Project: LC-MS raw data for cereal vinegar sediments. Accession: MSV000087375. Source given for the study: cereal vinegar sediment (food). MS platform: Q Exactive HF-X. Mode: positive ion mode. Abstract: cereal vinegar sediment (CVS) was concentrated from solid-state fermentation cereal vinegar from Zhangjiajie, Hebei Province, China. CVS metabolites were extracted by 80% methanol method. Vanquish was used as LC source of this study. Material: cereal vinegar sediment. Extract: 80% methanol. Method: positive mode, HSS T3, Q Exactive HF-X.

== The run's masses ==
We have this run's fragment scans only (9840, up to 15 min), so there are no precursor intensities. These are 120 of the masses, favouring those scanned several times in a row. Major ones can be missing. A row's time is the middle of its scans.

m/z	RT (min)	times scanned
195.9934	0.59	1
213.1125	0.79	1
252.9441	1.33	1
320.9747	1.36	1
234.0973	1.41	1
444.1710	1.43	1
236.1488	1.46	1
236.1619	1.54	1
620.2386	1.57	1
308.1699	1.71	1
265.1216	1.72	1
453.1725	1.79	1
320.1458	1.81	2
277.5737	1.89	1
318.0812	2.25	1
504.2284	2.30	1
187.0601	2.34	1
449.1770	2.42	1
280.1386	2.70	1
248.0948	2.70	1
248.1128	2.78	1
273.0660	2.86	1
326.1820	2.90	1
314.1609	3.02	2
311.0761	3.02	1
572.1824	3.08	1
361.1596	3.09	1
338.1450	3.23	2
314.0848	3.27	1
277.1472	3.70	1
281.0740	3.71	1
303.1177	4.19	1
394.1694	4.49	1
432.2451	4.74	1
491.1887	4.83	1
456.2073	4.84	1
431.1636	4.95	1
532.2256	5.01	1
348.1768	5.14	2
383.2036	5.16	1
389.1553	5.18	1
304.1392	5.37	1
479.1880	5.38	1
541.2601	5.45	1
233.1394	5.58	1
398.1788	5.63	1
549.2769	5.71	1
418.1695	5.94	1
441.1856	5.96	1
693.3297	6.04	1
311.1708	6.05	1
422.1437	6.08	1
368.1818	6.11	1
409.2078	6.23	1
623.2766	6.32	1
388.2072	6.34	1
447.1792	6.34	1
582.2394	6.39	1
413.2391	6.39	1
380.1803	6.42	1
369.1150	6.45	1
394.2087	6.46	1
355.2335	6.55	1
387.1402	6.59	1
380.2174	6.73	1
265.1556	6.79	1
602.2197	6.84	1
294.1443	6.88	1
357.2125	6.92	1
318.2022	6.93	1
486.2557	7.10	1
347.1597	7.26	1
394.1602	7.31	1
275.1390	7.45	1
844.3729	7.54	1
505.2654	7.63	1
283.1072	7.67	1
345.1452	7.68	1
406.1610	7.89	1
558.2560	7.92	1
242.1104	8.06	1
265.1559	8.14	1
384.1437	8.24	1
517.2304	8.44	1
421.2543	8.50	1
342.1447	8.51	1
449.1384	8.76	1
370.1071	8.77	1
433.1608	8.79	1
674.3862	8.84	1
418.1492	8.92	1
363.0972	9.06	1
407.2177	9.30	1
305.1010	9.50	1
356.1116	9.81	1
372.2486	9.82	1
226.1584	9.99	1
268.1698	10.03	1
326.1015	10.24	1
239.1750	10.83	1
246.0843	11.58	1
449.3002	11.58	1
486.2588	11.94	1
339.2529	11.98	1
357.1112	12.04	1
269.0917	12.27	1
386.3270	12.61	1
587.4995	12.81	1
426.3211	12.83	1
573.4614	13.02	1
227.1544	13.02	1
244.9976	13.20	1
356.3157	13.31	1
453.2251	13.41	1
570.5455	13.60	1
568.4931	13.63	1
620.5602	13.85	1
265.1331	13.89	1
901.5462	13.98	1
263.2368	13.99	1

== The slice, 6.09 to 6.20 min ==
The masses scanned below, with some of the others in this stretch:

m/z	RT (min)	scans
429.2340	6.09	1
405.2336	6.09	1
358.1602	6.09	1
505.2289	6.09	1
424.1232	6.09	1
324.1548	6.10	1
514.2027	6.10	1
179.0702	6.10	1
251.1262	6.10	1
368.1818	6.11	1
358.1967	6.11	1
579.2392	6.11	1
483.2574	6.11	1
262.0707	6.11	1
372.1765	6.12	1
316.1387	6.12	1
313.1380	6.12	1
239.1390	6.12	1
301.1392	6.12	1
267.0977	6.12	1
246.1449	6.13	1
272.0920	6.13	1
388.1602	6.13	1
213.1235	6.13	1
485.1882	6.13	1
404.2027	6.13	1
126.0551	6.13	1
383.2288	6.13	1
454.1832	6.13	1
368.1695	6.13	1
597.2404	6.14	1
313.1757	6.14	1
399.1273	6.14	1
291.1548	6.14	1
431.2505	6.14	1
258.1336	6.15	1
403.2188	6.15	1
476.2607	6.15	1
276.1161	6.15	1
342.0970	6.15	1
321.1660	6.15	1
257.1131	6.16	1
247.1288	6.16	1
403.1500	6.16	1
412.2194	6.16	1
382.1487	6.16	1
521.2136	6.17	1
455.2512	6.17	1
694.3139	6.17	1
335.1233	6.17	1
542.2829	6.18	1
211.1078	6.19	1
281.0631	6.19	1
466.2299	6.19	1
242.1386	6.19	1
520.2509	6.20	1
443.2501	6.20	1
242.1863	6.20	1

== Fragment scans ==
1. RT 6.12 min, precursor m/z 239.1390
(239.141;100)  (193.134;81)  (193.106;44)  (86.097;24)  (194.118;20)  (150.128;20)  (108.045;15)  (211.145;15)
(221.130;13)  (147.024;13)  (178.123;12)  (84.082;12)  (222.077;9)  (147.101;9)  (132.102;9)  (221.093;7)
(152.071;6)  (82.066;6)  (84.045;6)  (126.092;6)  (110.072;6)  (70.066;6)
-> C12H19N2O3+; most likely C12H18N2O3 as [M+H]+. No structure assigned. Estimated probability 0.83.
Peak formulas, by exact mass: 70.066 = C4H8N+ (loss of C8H11NO3) | 82.066 = C5H8N+ (loss of C7H11NO3) | 84.045 = C4H6NO+ (loss of C8H13NO2) | 84.082 = C5H10N+ (loss of C7H9NO3) | 86.097 = C5H12N+ (loss of C7H7NO3) | 108.045 = C6H6NO+ (loss of C6H13NO2) | 126.092 = C7H12NO+ (loss of C5H7NO2) | 132.102 = C6H14NO2+ (loss of C6H5NO) | 150.128 = C10H16N+ (loss of C2H3NO3) | 152.071 = C8H10NO2+ (loss of C4H9NO) | 178.123 = C11H16NO+ (loss of CH3NO2) | 193.134 = C11H17N2O+ (loss of CH2O2) | 194.118 = C11H16NO2+ (loss of CH3NO) | 211.145 = C11H19N2O2+ (loss of CO) | 221.130 = C12H17N2O2+ (loss of H2O) | 239.141 = C12H19N2O3+ precursor

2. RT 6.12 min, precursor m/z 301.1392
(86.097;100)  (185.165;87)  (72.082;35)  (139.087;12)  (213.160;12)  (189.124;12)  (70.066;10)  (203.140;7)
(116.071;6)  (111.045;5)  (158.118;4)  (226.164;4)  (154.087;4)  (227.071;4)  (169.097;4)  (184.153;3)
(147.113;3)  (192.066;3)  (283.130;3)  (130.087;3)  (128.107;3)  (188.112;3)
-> Composition C13H21N2O6+; not identified further. Estimated probability 0.98.
Peak formulas, by exact mass: 70.066 = C4H8N+ | 72.082 = C4H10N+ | 86.097 = C5H12N+ | 111.045 = C6H7O2+ (loss of C7H14N2O4) | 116.071 = C5H10NO2+ (loss of C8H11NO4) | 139.087 = C7H11N2O+ (loss of C6H10O5) | 158.118 = C8H16NO2+ (loss of C5H5NO4) | 185.165 = C10H21N2O+ (loss of C3O5) | 189.124 = C8H17N2O3+ (loss of C5H4O3) | 203.140 = C9H19N2O3+ (loss of C4H2O3) | 213.160 = C11H21N2O2+ (loss of C2O4)

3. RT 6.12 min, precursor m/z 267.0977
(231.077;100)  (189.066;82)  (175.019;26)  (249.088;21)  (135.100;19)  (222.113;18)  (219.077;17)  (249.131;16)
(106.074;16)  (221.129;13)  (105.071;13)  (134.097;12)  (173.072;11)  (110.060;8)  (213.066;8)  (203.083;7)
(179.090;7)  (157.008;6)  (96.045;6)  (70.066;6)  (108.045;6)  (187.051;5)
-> C12H15N2O5+; most likely C12H14N2O5 as [M+H]+. No structure assigned. Estimated probability 1.00.
Peak formulas, by exact mass: 70.066 = C4H8N+ (loss of C8H7NO5) | 96.045 = C5H6NO+ (loss of C7H9NO4) | 105.071 = C8H9+ (loss of C4H6N2O5) | 108.045 = C6H6NO+ (loss of C6H9NO4) | 110.060 = C6H8NO+ (loss of C6H7NO4) | 134.097 = C9H12N+ (loss of C3H3NO5) | 173.072 = C10H9N2O+ (loss of C2H6O4) | 187.051 = C10H7N2O2+ | 189.066 = C10H9N2O2+ (loss of C2H6O3) | 203.083 = C11H11N2O2+ (loss of CH2O2 + H2O) | 213.066 = C12H9N2O2+ (loss of 3 H2O) | 219.077 = C11H11N2O3+ (loss of CH4O2) | 231.077 = C12H11N2O3+ (loss of 2 H2O) | 249.088 = C12H13N2O4+ (loss of H2O)

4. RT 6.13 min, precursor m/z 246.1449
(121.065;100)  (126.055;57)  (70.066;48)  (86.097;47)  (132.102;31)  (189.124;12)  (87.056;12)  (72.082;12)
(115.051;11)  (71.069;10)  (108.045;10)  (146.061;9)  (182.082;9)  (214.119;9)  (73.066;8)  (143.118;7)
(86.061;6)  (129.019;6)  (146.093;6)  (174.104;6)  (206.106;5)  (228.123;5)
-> C10H20N3O4+; most likely C10H19N3O4 as [M+H]+. No structure assigned. Estimated probability 0.96.
Peak formulas, by exact mass: 70.066 = C4H8N+ (loss of C6H12N2O4) | 72.082 = C4H10N+ (loss of C6H10N2O4) | 73.066 = C4H9O+ (loss of C6H11N3O3) | 86.061 = C4H8NO+ (loss of C6H12N2O3) | 86.097 = C5H12N+ (loss of C5H8N2O4) | 87.056 = C3H7N2O+ (loss of C7H13NO3) | 108.045 = C6H6NO+ | 115.051 = C4H7N2O2+ (loss of C6H13NO2) | 121.065 = C8H9O+ | 126.055 = C6H8NO2+ (loss of C4H12N2O2) | 129.019 = C5H5O4+ (loss of C5H15N3) | 132.102 = C6H14NO2+ (loss of C4H6N2O2) | 143.118 = C7H15N2O+ (loss of C3H5NO3) | 146.061 = C9H8NO+ | 146.093 = C5H12N3O2+ (loss of C5H8O2) | 174.104 = C10H12N3+ | 182.082 = C9H12NO3+ | 189.124 = C8H17N2O3+ (loss of C2H3NO) | 214.119 = C9H16N3O3+ (loss of CH4O)

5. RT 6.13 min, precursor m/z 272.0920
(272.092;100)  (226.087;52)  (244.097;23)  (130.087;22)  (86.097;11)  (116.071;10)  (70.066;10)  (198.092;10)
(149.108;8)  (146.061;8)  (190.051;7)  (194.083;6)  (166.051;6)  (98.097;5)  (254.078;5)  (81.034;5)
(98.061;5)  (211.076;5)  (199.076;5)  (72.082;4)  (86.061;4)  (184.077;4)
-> Composition C15H14NO4+; not identified further. Estimated probability 0.99.
Peak formulas, by exact mass: 70.066 = C4H8N+ | 81.034 = C5H5O+ (loss of C10H9NO3) | 86.061 = C4H8NO+ (loss of C11H6O3) | 98.061 = C5H8NO+ (loss of C10H6O3) | 146.061 = C9H8NO+ (loss of C6H6O3) | 166.051 = C8H8NO3+ (loss of C7H6O) | 184.077 = C12H10NO+ (loss of C3H4O3) | 190.051 = C10H8NO3+ (loss of C5H6O) | 198.092 = C13H12NO+ (loss of C2H2O3) | 199.076 = C13H11O2+ (loss of C2H3NO2) | 211.076 = C14H11O2+ (loss of CH3NO2) | 226.087 = C14H12NO2+ (loss of CH2O2) | 244.097 = C14H14NO3+ (loss of CO) | 272.092 = C15H14NO4+ precursor

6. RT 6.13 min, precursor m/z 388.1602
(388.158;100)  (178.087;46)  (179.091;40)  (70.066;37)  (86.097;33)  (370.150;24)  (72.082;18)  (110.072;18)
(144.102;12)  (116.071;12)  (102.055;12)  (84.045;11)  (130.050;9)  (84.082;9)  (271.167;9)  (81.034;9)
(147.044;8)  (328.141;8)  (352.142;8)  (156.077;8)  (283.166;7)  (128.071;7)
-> Precursor loses C2H4O2 to 328.141. Low-mass fragments fit 156.077 C6H10N3O2+, 144.102 C7H14NO2+, 130.050 C5H8NO3+, 128.071 C6H10NO2+, 116.071 C5H10NO2+, 110.072 C5H8N3+, 102.055 C4H8NO2+, 86.097 C5H12N+, 84.082 C5H10N+, 84.045 C4H6NO+, 81.034 C5H5O+, 72.082 C4H10N+, 70.066 C4H8N+. Often a marker: 110.072 (histidine immonium), 86.097 (leucine or isoleucine immonium), 84.082 (lysine or pipecolate immonium); isomers are possible. Formula candidates: C14H28N3NaO6P+, score 0.13.

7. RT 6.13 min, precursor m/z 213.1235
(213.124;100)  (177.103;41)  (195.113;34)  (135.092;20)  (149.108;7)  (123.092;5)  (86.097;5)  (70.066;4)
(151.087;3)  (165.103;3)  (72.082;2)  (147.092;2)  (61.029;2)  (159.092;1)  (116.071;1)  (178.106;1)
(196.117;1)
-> Composition C10H17N2O3+; not identified further. Estimated probability 1.00.
Peak formulas, by exact mass: 61.029 = C2H5O2+ (loss of C8H12N2O) | 70.066 = C4H8N+ (loss of C6H9NO3) | 72.082 = C4H10N+ (loss of C6H7NO3) | 86.097 = C5H12N+ (loss of C5H5NO3) | 123.092 = C7H11N2+ (loss of C3H6O3) | 135.092 = C8H11N2+ (loss of C2H6O3) | 147.092 = C9H11N2+ | 149.108 = C9H13N2+ (loss of CH2O2 + H2O) | 151.087 = C8H11N2O+ (loss of C2H6O2) | 165.103 = C9H13N2O+ (loss of CH4O2) | 177.103 = C10H13N2O+ (loss of 2 H2O) | 195.113 = C10H15N2O2+ (loss of H2O) | 213.124 = C10H17N2O3+ precursor

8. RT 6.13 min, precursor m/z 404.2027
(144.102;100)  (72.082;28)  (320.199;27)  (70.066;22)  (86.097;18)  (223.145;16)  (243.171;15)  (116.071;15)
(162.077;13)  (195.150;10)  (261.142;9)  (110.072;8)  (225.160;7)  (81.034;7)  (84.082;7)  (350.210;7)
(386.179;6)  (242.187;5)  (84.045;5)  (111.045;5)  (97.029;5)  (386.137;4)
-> Formula candidates: C17H30N3O8+, score 0.63. The first would be C17H29N3O8 as [M+H]+. Under C17H30N3O8+: peaks explained: 243.171 C12H23N2O3+, 242.187 C12H24N3O2+, 225.160 C12H21N2O2+, 223.145 C12H19N2O2+, 195.150 C11H19N2O+, 162.077 C6H12NO4+, 144.102 C7H14NO2+, 116.071 C5H10NO2+, 111.045 C6H7O2+, 110.072 C5H8N3+, 97.029 C5H5O2+, 86.097 C5H12N+, 84.082 C5H10N+, 84.045 C4H6NO+, 81.034 C5H5O+, 72.082 C4H10N+, 70.066 C4H8N+.

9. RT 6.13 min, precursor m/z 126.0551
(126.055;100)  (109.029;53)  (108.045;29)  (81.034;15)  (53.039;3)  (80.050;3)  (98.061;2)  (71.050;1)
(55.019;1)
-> Composition C6H8NO2+; not identified further. Estimated probability 0.99.
Peak formulas, by exact mass: 53.039 = C4H5+ (loss of C2H3NO2) | 80.050 = C5H6N+ (loss of CH2O2) | 81.034 = C5H5O+ (loss of CH3NO) | 108.045 = C6H6NO+ (loss of H2O) | 109.029 = C6H5O2+ (loss of NH3) | 126.055 = C6H8NO2+ precursor

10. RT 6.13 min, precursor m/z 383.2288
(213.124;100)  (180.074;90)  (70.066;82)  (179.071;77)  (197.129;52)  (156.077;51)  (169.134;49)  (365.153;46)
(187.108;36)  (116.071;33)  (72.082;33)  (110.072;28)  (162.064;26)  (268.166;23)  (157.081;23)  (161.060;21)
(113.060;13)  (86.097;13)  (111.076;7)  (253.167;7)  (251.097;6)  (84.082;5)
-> C18H31N4O5+; most likely C18H30N4O5 as [M+H]+. No structure assigned. Estimated probability 0.99.
Peak formulas, by exact mass: 70.066 = C4H8N+ | 72.082 = C4H10N+ | 84.082 = C5H10N+ | 86.097 = C5H12N+ | 110.072 = C5H8N3+ | 113.060 = C6H9O2+ | 116.071 = C5H10NO2+ | 156.077 = C6H10N3O2+ | 161.060 = C10H9O2+ | 169.134 = C9H17N2O+ | 179.071 = C10H11O3+ | 187.108 = C8H15N2O3+ (loss of C10H16N2O2) | 197.129 = C10H17N2O2+ (loss of C8H14N2O3) | 213.124 = C10H17N2O3+ (loss of C8H14N2O2) | 253.167 = C12H21N4O2+ (loss of C6H10O3) | 268.166 = C13H22N3O3+ (loss of C5H9NO2)

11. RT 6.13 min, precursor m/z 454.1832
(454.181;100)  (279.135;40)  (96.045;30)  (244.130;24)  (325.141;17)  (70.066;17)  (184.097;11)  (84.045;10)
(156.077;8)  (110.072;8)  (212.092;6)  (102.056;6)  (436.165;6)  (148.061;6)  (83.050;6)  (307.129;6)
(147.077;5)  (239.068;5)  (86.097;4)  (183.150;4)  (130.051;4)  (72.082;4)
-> Low-mass fragments fit 156.077 C6H10N3O2+, 148.061 C5H10NO4+, 147.077 C5H11N2O3+, 130.051 C5H8NO3+, 110.072 C5H8N3+, 102.056 C4H8NO2+, 96.045 C5H6NO+, 86.097 C5H12N+, 84.045 C4H6NO+, 83.050 C5H7O+, 70.066 C4H8N+. Often a marker: 110.072 (histidine immonium), 84.045 (glutamate or glutamine fragment), 70.066 (proline immonium); isomers are possible. Formula candidates: C21H24N7O5+, score 0.12.

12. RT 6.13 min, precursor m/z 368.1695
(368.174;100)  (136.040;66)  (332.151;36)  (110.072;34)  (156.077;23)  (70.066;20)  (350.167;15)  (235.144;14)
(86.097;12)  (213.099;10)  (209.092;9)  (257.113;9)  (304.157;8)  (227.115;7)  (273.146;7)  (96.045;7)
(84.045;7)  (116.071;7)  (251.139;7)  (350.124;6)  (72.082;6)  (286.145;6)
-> Precursor loses 2 H2O to 332.151. Low-mass fragments fit 156.077 C6H10N3O2+, 116.071 C5H10NO2+, 110.072 C5H8N3+, 96.045 C5H6NO+, 86.097 C5H12N+, 70.066 C4H8N+. Often a marker: 110.072 (histidine immonium), 86.097 (leucine or isoleucine immonium), 70.066 (proline immonium); isomers are possible.

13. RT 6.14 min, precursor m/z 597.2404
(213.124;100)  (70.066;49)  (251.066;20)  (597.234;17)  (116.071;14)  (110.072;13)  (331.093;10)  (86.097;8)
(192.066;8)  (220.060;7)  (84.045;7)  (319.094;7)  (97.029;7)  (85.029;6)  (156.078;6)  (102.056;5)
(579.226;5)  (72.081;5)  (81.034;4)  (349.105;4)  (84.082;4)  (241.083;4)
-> Low-mass fragments fit 156.078 C6H10N3O2+, 116.071 C5H10NO2+, 110.072 C5H8N3+, 102.056 C4H8NO2+, 97.029 C5H5O2+, 86.097 C5H12N+, 85.029 C4H5O2+, 84.045 C4H6NO+, 70.066 C4H8N+. Often a marker: 70.066 (proline immonium); isomers are possible.

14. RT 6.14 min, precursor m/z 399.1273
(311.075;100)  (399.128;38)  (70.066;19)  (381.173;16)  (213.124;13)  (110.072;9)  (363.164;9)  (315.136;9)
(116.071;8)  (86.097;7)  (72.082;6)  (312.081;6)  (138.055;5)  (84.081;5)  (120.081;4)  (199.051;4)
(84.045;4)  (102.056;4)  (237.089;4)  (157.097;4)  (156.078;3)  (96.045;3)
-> Low-mass fragments fit 138.055 C7H8NO2+, 116.071 C5H10NO2+, 110.072 C5H8N3+, 86.097 C5H12N+, 70.066 C4H8N+. Often a marker: 70.066 (proline immonium); isomers are possible.

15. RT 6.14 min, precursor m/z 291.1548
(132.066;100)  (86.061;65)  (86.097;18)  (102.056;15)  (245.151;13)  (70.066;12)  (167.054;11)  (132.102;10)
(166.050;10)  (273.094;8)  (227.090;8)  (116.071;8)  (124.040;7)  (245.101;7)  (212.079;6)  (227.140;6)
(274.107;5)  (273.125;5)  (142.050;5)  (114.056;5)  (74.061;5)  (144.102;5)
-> C12H23N2O6+; most likely C12H22N2O6 as [M+H]+. No structure assigned. Estimated probability 1.00. Class: Carboxylic acids and derivatives.
Peak formulas, by exact mass: 70.066 = C4H8N+ | 74.061 = C3H8NO+ | 86.061 = C4H8NO+ | 86.097 = C5H12N+ | 102.056 = C4H8NO2+ (loss of C8H15NO4) | 114.056 = C5H8NO2+ (loss of C7H15NO4) | 116.071 = C5H10NO2+ (loss of C7H13NO4) | 124.040 = C6H6NO2+ | 132.066 = C5H10NO3+ (loss of C7H13NO3) | 132.102 = C6H14NO2+ (loss of C6H9NO4) | 142.050 = C6H8NO3+ (loss of C6H15NO3) | 144.102 = C7H14NO2+ (loss of C5H9NO4) | 227.140 = C11H19N2O3+ (loss of CH2O2 + H2O) | 245.151 = C11H21N2O4+ (loss of CH2O2)

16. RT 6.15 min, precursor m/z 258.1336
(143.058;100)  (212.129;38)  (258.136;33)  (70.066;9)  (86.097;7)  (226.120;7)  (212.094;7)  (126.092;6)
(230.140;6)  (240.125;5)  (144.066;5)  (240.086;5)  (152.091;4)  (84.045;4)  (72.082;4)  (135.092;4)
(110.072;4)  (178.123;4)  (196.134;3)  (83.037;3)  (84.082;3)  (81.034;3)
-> Best ion formula, uncertain: C12H20NO5+. This scan alone may not settle the call. Estimated probability 0.90.
Peak formulas, by exact mass: 70.066 = C4H8N+ (loss of C8H12O5) | 72.082 = C4H10N+ (loss of C8H10O5) | 84.045 = C4H6NO+ (loss of C8H14O4) | 86.097 = C5H12N+ (loss of C7H8O5) | 126.092 = C7H12NO+ (loss of C5H8O4) | 144.066 = C6H10NO3+ (loss of C6H10O2) | 212.094 = C10H14NO4+ (loss of C2H6O) | 212.129 = C11H18NO3+ (loss of CH2O2) | 230.140 = C11H20NO4+ (loss of CO) | 240.125 = C12H18NO4+ (loss of H2O) | 258.136 = C12H20NO5+ precursor

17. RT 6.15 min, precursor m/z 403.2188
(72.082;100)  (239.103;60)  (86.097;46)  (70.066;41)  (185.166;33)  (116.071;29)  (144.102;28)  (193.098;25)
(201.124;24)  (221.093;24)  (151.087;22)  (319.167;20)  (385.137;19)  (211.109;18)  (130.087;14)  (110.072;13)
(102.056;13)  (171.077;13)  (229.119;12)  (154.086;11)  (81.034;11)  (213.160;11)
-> Best ion formula, uncertain: C17H31N4O7+. The call may need more than this one scan. Estimated probability 0.51.
Peak formulas, by exact mass: 70.066 = C4H8N+ | 72.082 = C4H10N+ | 81.034 = C5H5O+ | 86.097 = C5H12N+ | 102.056 = C4H8NO2+ | 110.072 = C5H8N3+ | 116.071 = C5H10NO2+ | 130.087 = C6H12NO2+ | 144.102 = C7H14NO2+ | 151.087 = C8H11N2O+ | 154.086 = C8H12NO2+ | 171.077 = C7H11N2O3+ | 185.166 = C10H21N2O+ | 193.098 = C10H13N2O2+ | 201.124 = C9H17N2O3+ | 211.109 = C10H15N2O3+ (loss of C7H16N2O4) | 213.160 = C11H21N2O2+ (loss of C6H10N2O5) | 221.093 = C11H13N2O3+ | 229.119 = C10H17N2O4+ (loss of C7H14N2O3) | 239.103 = C11H15N2O4+ (loss of C6H16N2O3)

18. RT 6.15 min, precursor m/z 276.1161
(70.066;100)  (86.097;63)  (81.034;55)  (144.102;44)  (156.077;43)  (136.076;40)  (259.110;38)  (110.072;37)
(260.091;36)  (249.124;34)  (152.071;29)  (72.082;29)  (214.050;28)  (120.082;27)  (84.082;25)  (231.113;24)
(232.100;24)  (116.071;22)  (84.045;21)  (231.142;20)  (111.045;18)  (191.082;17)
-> Low-mass fragments fit 136.076 C8H10NO+, 120.082 C8H10N+, 116.071 C5H10NO2+, 110.072 C5H8N3+, 86.097 C5H12N+, 84.082 C5H10N+, 84.045 C4H6NO+, 81.034 C5H5O+, 72.082 C4H10N+, 70.066 C4H8N+. Often a marker: 136.076 (tyrosine immonium), 120.082 (phenylalanine immonium), 110.072 (histidine immonium); isomers are possible. Formula candidates: C14H18N3OS+, score 0.27.

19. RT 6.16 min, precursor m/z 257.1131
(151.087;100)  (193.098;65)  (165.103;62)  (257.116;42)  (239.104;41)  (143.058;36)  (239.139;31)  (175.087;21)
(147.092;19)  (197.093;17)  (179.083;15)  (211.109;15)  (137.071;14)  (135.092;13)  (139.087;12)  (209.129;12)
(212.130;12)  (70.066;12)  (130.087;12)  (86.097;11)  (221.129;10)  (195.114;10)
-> C11H17N2O5+; most likely C11H16N2O5 as [M+H]+. No structure assigned. Estimated probability 0.86.
Peak formulas, by exact mass: 70.066 = C4H8N+ (loss of C7H9NO5) | 86.097 = C5H12N+ (loss of C6H5NO5) | 130.087 = C6H12NO2+ (loss of C5H5NO3) | 135.092 = C8H11N2+ (loss of C3H6O5) | 137.071 = C7H9N2O+ (loss of C4H8O4) | 139.087 = C7H11N2O+ (loss of C4H6O4) | 147.092 = C9H11N2+ (loss of C2H6O5) | 151.087 = C8H11N2O+ (loss of C3H6O4) | 165.103 = C9H13N2O+ (loss of C2H4O4) | 175.087 = C10H11N2O+ | 179.083 = C9H11N2O2+ (loss of C2H6O3) | 193.098 = C10H13N2O2+ (loss of CH2O2 + H2O) | 195.114 = C10H15N2O2+ (loss of CH2O3) | 197.093 = C9H13N2O3+ (loss of C2H4O2) | 211.109 = C10H15N2O3+ (loss of CH2O2) | 239.104 = C11H15N2O4+ (loss of H2O) | 257.116 = C11H17N2O5+ precursor

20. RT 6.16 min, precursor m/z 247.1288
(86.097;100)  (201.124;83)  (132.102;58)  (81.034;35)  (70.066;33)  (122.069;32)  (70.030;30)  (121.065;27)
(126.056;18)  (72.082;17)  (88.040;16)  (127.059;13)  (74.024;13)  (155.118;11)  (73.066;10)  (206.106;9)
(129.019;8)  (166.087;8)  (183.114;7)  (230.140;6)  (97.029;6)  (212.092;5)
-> Composition C10H19N2O5+; not identified further. Estimated probability 1.00.
Peak formulas, by exact mass: 70.030 = C3H4NO+ (loss of C7H15NO4) | 70.066 = C4H8N+ (loss of C6H11NO5) | 72.082 = C4H10N+ (loss of C6H9NO5) | 73.066 = C4H9O+ (loss of C6H10N2O4) | 74.024 = C2H4NO2+ (loss of C8H15NO3) | 81.034 = C5H5O+ (loss of C5H14N2O4) | 86.097 = C5H12N+ (loss of C5H7NO5) | 88.040 = C3H6NO2+ (loss of C7H13NO3) | 97.029 = C5H5O2+ (loss of C5H14N2O3) | 121.065 = C8H9O+ | 126.056 = C6H8NO2+ (loss of C4H11NO3) | 129.019 = C5H5O4+ (loss of C5H14N2O) | 132.102 = C6H14NO2+ (loss of C4H5NO3) | 155.118 = C8H15N2O+ (loss of C2H4O4) | 166.087 = C9H12NO2+ | 183.114 = C9H15N2O2+ (loss of CH2O2 + H2O) | 201.124 = C9H17N2O3+ (loss of CH2O2) | 212.092 = C10H14NO4+ (loss of H2O + NH3)

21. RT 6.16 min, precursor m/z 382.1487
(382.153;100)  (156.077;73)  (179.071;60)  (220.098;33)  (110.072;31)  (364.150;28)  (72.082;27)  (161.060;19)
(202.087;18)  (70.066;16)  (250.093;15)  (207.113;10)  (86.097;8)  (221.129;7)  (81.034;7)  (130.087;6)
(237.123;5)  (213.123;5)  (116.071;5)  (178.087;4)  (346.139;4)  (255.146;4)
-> Precursor loses C6H10O5 to 220.098, C6H12O6 to 202.087, C8H13NO5 to 179.071. Low-mass fragments fit 156.077 C6H10N3O2+, 130.087 C6H12NO2+, 116.071 C5H10NO2+, 110.072 C5H8N3+, 86.097 C5H12N+, 81.034 C5H5O+, 72.082 C4H10N+, 70.066 C4H8N+. Often a marker: 110.072 (histidine immonium), 70.066 (proline immonium); isomers are possible.

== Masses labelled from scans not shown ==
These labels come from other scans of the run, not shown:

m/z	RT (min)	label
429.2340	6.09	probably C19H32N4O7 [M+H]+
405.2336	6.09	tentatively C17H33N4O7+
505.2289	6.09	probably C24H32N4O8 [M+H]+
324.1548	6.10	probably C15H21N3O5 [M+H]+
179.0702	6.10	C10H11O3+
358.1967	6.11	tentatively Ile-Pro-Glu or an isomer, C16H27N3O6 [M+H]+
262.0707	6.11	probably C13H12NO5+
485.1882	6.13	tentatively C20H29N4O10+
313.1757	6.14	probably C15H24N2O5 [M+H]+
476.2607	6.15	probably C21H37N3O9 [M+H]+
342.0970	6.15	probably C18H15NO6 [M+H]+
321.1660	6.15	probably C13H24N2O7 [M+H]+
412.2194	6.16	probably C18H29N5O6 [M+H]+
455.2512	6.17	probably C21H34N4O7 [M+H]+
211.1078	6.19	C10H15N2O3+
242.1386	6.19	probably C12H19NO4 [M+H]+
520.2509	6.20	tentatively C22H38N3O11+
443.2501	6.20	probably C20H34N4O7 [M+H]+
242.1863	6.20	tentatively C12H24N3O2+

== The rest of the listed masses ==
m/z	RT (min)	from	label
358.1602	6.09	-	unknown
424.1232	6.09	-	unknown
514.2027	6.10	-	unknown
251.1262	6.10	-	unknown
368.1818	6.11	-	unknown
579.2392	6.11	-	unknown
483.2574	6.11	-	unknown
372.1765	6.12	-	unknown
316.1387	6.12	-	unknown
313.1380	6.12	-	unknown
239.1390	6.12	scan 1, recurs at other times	probably C12H18N2O3 [M+H]+ (perhaps background, or a peak's tail)
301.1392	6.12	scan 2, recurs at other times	C13H21N2O6+ (perhaps background, or a peak's tail)
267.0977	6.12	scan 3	probably C12H14N2O5 [M+H]+
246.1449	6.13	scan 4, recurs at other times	probably C10H19N3O4 [M+H]+ (perhaps background, or a peak's tail)
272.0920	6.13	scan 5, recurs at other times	C15H14NO4+ (perhaps background, or a peak's tail)
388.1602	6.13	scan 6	unknown
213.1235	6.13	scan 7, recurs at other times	C10H17N2O3+ (perhaps background, or a peak's tail)
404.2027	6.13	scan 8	unknown
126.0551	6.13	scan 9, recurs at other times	C6H8NO2+ (perhaps background, or a peak's tail)
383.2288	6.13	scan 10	probably C18H30N4O5 [M+H]+
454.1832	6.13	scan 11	unknown
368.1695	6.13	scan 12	unknown
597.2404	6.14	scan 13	unknown
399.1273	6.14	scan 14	unknown
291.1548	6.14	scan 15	probably C12H22N2O6 [M+H]+
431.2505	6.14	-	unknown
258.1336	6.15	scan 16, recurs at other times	tentatively C12H20NO5+ (perhaps background, or a peak's tail)
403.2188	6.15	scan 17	tentatively C17H31N4O7+
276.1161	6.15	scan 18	unknown
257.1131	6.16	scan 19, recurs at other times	probably C11H16N2O5 [M+H]+ (perhaps background, or a peak's tail)
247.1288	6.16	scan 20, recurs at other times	C10H19N2O5+ (perhaps background, or a peak's tail)
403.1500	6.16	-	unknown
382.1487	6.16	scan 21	unknown
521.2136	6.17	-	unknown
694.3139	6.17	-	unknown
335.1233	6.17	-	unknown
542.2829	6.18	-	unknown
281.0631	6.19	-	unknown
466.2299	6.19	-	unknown